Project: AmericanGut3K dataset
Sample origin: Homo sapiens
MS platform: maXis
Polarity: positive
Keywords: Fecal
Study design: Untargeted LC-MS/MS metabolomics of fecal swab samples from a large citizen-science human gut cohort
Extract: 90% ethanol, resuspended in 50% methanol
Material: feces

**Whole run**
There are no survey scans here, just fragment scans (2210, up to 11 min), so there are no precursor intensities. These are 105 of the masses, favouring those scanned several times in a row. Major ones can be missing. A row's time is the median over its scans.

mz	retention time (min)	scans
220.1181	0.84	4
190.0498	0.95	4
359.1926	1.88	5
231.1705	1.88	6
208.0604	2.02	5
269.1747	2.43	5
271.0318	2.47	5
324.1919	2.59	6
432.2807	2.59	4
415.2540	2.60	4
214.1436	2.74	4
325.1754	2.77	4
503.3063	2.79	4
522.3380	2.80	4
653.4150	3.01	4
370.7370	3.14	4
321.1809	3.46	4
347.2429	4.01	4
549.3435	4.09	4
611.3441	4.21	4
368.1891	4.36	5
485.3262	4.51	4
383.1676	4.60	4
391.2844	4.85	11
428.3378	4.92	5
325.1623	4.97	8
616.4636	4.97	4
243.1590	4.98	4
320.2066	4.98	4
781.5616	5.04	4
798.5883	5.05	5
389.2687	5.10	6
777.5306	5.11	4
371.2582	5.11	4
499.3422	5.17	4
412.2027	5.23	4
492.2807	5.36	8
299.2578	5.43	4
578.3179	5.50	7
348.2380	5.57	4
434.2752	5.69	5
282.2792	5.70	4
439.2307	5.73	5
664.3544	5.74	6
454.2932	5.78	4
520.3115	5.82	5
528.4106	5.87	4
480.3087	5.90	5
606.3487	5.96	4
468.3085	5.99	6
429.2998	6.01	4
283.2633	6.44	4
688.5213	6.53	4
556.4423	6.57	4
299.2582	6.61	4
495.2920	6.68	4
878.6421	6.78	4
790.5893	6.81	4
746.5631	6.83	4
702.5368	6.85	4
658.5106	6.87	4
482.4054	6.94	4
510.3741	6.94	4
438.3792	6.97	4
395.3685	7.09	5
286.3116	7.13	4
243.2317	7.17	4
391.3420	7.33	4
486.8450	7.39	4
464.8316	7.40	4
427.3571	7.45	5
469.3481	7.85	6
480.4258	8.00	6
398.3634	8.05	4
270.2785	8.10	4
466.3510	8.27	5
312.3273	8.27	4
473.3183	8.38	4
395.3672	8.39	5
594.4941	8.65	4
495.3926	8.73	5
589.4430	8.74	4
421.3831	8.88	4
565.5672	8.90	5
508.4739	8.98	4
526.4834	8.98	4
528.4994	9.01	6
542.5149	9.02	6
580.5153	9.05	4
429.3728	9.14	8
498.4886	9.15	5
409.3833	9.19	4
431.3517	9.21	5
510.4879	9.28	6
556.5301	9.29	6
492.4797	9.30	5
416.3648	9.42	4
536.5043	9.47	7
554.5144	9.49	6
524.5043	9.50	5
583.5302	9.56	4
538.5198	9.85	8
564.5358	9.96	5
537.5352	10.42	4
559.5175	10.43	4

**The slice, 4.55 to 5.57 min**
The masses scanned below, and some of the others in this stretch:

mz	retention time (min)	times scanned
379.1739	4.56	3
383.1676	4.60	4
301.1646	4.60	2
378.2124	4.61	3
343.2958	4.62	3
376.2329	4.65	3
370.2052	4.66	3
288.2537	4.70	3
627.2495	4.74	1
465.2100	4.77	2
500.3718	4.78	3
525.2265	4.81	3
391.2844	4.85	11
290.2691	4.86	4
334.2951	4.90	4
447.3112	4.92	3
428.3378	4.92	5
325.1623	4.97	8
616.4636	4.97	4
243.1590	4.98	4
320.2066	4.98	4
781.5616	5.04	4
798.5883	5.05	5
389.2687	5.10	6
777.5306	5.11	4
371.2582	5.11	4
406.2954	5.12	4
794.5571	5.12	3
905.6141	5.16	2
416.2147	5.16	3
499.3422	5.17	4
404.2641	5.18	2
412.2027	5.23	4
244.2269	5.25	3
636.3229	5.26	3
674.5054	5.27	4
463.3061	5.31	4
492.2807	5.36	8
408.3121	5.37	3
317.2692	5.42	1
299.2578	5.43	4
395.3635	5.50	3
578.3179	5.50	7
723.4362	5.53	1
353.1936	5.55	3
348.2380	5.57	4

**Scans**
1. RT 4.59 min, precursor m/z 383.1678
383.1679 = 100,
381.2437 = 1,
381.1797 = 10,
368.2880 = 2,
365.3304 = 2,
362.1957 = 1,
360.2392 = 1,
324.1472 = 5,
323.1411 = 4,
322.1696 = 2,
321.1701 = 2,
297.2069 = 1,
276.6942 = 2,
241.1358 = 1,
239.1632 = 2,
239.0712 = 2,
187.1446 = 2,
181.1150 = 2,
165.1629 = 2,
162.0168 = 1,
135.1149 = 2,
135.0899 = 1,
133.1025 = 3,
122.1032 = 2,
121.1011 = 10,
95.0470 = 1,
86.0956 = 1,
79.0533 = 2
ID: Small ions: 165.1629 C12H21+, 121.1011 C9H13+.

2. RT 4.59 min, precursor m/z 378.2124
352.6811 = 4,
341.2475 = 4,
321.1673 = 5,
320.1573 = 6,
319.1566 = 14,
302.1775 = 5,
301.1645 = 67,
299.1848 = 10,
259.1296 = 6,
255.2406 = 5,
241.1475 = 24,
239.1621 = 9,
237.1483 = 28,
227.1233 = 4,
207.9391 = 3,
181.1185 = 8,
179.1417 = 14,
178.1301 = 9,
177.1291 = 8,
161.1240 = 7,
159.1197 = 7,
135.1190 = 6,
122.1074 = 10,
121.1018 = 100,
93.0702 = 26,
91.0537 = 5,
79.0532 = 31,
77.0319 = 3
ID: Ion formula probably C17H32NO8+. This scan alone may not settle the call.
Assigned peaks: 79.0532 C6H7+ | 91.0537 C7H7+ | 93.0702 C7H9+ | 121.1018 C9H13+ | 179.1417 C12H19O+ (C5H13NO7 lost) | 237.1483 C14H21O3+ | 299.1848 C16H27O5+ (CH5NO3 lost) | 301.1645 C15H25O6+ (C2H7NO2 lost)

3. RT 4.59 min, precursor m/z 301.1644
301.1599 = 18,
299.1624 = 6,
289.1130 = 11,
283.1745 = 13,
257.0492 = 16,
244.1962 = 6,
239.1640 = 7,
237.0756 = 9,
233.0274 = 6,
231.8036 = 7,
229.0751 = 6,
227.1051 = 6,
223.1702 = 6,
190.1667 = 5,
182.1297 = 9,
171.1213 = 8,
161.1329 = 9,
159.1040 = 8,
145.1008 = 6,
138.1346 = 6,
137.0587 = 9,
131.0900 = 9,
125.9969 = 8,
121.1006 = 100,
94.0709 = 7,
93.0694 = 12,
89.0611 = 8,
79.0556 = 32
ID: Ion formula probably C15H25O6+.
Assigned peaks: 93.0694 C7H9+ | 121.1006 C9H13+ (C6H12O6 lost) | 137.0587 C8H9O2+ (C7H16O4 lost) | 145.1008 C11H13+ | 161.1329 C12H17+ (C3H8O6 lost) | 239.1640 C14H23O3+ (CH2O3 lost)

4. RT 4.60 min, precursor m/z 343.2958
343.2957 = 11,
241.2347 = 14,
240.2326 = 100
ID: Composition C19H39N2O3+; not identified further. Class: Carboxylic acids and derivatives.
Assigned peaks: 240.2326 C15H30NO+ (C4H9NO2 lost) | 343.2957 precursor

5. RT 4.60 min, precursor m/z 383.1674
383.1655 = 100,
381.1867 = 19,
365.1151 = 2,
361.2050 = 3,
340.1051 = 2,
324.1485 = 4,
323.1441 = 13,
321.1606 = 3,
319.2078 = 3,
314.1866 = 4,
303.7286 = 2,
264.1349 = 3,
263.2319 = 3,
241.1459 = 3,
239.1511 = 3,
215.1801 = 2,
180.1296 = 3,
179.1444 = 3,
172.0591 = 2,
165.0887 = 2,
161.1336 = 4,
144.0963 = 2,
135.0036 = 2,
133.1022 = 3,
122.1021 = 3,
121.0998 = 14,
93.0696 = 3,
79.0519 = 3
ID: Ion formula probably C17H28NaO8+.

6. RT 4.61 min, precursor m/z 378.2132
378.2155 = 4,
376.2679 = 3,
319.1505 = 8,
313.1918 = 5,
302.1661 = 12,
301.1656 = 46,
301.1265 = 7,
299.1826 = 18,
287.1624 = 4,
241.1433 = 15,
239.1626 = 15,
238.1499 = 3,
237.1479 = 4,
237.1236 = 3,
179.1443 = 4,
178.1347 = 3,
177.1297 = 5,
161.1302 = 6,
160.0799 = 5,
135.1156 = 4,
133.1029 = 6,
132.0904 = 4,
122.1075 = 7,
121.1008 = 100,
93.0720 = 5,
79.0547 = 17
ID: Ion formula probably C17H32NO8+. This scan alone may not settle the call.
Assigned peaks: 79.0547 C6H7+ | 121.1008 C9H13+ | 135.1156 C10H15+ | 237.1479 C14H21O3+ | 239.1626 C14H23O3+ (C3H9NO5 lost) | 241.1433 C13H21O4+ (C4H11NO4 lost) | 301.1265 C14H21O7+ | 378.2155 precursor

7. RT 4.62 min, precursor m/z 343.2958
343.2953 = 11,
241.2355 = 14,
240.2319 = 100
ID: Composition C19H39N2O3+; not identified further. Class: Carboxylic acids and derivatives.
Assigned peaks: 240.2319 C15H30NO+ (C4H9NO2 lost) | 343.2953 precursor

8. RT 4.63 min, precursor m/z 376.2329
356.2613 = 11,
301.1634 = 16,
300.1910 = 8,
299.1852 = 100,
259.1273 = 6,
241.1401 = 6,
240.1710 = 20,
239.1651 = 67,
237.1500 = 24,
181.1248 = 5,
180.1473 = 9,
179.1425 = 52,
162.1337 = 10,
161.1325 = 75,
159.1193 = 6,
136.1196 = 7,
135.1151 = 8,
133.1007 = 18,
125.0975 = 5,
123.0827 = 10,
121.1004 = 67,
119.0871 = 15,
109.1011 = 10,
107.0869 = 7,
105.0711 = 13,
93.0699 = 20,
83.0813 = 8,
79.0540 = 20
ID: Likely formula C18H30O7 ([M+NH4]+, ion C18H34NO7+).
Assigned peaks: 79.0540 C6H7+ | 93.0699 C7H9+ | 109.1011 C8H13+ | 121.1004 C9H13+ | 133.1007 C10H13+ | 161.1325 C12H17+ | 179.1425 C12H19O+ (C6H15NO6 lost) | 299.1852 C16H27O5+ (C2H7NO2 lost) | 301.1634 C15H25O6+ (C3H9NO lost)

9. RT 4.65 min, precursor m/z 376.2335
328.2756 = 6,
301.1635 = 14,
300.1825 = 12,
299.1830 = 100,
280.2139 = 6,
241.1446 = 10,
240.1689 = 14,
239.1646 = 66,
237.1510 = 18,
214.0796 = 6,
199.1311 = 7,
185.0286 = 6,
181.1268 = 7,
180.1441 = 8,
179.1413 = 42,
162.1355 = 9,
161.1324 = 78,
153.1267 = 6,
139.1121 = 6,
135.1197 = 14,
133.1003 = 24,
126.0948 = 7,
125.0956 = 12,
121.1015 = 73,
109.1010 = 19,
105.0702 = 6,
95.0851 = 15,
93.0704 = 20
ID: Likely formula C18H30O7 ([M+NH4]+, ion C18H34NO7+).

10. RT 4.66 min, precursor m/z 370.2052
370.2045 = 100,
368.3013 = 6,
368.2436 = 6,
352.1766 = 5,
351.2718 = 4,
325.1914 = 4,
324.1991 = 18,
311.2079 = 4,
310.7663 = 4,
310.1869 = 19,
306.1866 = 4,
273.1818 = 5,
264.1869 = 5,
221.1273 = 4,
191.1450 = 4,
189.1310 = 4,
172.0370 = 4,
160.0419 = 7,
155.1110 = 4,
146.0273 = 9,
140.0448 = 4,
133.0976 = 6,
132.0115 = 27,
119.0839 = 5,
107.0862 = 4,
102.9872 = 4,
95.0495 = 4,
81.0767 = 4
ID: Ion formula probably C19H32NO4S+. This scan alone may not settle the call.

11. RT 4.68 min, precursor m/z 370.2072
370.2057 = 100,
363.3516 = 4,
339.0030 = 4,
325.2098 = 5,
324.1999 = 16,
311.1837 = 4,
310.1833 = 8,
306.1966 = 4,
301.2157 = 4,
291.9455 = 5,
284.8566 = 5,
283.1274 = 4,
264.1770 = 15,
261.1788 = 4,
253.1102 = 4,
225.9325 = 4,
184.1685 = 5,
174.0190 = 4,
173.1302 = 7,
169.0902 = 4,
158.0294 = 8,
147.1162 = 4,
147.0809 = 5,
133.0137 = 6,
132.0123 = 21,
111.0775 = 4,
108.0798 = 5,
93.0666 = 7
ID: Mass differences fit CH2O2 to 324.1999. Small ions: 147.1162 C11H15+.

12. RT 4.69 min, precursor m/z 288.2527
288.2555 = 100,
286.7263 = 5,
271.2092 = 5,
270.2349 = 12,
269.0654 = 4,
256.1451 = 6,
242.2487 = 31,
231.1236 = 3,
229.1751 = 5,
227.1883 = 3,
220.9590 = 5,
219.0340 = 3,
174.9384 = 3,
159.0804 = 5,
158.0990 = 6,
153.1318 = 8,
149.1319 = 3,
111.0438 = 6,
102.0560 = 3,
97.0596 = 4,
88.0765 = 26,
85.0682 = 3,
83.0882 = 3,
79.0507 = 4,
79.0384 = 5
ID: Small ions: 79.0384 C2H7O3+.

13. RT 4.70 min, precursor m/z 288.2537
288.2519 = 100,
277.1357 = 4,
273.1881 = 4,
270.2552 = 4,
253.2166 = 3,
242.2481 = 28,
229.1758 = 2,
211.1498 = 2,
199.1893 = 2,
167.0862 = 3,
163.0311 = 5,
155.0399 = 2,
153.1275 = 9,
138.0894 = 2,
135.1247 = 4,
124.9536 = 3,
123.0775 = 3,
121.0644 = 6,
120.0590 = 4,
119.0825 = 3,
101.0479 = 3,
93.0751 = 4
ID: Ion formula probably C16H34NO3+.
Possible structures for C16H33NO3 [M+H]+ (probability): 2-amino-3-tridecoxypropanoic acid, CCCCCCCCCCCCCOCC(N)C(=O)O 16% | 2-(2-hydroxyethylamino)tetradecanoic acid, CCCCCCCCCCCCC(NCCO)C(=O)O 5% | something else 79%
Assigned peaks: 121.0644 C8H9O+ | 153.1275 C10H17O+ | 242.2481 C15H32NO+ (CH2O2 lost) | 288.2519 precursor

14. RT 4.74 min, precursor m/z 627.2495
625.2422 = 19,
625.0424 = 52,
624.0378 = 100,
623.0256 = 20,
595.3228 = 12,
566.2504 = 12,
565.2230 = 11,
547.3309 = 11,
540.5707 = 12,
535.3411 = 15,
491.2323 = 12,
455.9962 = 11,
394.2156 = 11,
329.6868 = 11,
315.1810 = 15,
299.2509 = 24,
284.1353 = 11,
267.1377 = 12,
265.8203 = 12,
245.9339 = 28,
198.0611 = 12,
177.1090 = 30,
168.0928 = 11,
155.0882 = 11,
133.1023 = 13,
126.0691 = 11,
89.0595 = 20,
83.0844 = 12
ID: Small ions: 89.0595 C4H9O2+.

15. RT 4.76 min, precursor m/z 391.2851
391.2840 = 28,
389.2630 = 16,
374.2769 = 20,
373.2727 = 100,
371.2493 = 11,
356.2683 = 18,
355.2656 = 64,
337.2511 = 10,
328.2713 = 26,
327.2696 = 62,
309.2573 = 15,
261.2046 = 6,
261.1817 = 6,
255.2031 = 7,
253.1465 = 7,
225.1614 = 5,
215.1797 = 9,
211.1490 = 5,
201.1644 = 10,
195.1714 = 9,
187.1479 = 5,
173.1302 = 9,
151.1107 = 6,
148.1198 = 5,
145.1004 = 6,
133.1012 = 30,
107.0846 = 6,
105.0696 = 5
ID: Composition C24H39O4+; not identified further. This scan alone may not settle the call.

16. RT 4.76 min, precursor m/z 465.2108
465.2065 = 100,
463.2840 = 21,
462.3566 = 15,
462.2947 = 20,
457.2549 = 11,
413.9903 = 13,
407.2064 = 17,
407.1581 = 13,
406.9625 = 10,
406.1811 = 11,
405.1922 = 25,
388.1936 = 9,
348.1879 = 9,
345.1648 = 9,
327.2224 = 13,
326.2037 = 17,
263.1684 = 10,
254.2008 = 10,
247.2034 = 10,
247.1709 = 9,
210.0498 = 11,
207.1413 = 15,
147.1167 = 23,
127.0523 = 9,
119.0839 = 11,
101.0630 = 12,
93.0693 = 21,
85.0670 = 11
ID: Ion formula probably C22H34NaO9+. This scan alone may not settle the call.

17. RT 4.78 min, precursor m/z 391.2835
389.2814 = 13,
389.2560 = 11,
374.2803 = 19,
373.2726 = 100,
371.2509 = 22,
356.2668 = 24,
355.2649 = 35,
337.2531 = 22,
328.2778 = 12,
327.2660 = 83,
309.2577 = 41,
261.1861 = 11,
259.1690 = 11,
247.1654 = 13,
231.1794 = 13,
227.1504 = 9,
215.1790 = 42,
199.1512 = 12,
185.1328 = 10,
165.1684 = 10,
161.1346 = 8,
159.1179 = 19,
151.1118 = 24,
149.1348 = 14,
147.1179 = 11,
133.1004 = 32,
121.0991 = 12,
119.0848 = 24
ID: Tentatively 12-Ketolithocholic acid, CC(CCC(=O)O)C1CCC2C3CCC4CC(O)CCC4(C)C3CC(=O)C12C or a related isomer (C24H38O4, [M+H]+).

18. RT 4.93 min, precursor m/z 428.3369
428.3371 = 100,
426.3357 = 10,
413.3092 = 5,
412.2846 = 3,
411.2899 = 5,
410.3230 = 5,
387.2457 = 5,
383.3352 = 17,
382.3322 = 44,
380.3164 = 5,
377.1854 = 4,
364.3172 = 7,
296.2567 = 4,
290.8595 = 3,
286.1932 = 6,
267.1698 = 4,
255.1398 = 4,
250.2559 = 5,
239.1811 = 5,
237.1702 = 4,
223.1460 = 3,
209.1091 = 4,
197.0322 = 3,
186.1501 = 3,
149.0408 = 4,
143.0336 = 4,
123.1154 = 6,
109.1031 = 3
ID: Ion formula probably C24H46NO5+.

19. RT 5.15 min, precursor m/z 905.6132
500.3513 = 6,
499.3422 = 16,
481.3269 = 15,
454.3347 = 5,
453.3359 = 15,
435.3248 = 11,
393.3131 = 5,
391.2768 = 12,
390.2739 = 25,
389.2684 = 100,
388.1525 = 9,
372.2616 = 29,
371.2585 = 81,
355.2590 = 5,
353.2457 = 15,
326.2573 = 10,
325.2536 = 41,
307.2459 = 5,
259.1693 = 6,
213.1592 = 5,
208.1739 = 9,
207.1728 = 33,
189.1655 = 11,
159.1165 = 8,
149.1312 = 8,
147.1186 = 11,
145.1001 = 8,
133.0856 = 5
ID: Small ions: 159.1165 C12H15+, 133.0856 C6H13O3+.

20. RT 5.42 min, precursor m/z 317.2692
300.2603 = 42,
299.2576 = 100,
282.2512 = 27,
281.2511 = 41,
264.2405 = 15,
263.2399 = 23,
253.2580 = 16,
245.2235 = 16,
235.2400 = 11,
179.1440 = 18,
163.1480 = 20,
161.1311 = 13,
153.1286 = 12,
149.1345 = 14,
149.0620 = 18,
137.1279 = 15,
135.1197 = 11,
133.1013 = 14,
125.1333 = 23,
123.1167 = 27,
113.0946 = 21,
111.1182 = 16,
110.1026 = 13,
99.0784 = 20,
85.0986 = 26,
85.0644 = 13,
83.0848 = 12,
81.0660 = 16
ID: Ion formula probably C18H37O4+.

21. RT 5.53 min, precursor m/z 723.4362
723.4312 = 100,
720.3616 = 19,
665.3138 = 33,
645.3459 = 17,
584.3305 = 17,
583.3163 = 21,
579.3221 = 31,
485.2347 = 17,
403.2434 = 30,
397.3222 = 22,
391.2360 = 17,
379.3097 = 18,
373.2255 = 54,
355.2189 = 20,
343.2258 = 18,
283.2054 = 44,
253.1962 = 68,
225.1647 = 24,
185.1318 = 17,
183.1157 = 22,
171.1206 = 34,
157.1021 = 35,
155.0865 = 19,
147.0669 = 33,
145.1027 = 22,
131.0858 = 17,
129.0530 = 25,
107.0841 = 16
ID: Not annotated.

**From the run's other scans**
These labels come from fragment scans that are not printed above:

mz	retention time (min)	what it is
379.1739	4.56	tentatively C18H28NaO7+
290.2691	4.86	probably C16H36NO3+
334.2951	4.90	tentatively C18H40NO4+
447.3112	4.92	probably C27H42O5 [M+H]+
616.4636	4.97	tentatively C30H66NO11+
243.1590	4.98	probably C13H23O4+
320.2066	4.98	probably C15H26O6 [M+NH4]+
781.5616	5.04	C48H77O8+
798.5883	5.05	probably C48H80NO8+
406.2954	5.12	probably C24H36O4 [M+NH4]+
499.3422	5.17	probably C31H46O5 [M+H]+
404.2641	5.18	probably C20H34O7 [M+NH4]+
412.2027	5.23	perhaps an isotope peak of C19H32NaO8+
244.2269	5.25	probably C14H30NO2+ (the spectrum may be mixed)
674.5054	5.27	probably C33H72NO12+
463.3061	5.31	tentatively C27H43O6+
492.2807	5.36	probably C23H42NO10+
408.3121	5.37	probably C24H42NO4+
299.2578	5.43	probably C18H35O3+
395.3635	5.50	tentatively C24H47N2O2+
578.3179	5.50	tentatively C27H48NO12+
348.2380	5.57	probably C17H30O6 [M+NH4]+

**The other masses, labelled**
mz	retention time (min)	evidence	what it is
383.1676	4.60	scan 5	tentatively C17H28NaO8+
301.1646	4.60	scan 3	tentatively C15H25O6+
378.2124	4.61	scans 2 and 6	tentatively C17H32NO8+
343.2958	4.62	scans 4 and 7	C19H39N2O3+
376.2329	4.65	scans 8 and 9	probably C18H30O7 [M+NH4]+
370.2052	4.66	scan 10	tentatively C19H32NO4S+
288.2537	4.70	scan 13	tentatively C16H34NO3+
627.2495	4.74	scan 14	not assigned
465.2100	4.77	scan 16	tentatively C22H34NaO9+
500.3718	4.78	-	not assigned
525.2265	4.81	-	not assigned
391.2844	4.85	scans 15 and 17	tentatively 12-Ketolithocholic acid or an isomer, C24H38O4 [M+H]+
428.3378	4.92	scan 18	tentatively C24H46NO5+
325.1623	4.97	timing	probably [M+Na]+ of the molecule that gives 320.2066 (C15H26O6)
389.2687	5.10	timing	probably [M+H]+ of the molecule that gives 406.2954 (C24H36O4)
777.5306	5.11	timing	probably [2M+H]+ of the molecule that gives 406.2954 (C24H36O4)
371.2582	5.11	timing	probably [M+H-H2O]+ of the molecule that gives 406.2954 (C24H36O4)
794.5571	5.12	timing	probably [2M+NH4]+ of the molecule that gives 406.2954 (C24H36O4)
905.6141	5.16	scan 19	not assigned
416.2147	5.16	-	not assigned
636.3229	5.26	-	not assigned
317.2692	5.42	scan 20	tentatively C18H37O4+
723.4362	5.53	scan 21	not assigned
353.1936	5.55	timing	probably [M+Na]+ of the molecule that gives 348.2380 (C17H30O6)

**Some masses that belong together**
- At 4.98 min, 2 masses probably come from one molecule, C15H26O6: 320.2066 [M+NH4]+ and 325.1623 [M+Na]+.
- At 5.12 min, 5 masses probably come from one molecule, C24H36O4: 406.2954 [M+NH4]+, 389.2687 [M+H]+, 371.2582 [M+H-H2O]+, 777.5306 [2M+H]+ and 794.5571 [2M+NH4]+.
- At 5.57 min, 2 masses probably come from one molecule, C17H30O6: 348.2380 [M+NH4]+ and 353.1936 [M+Na]+.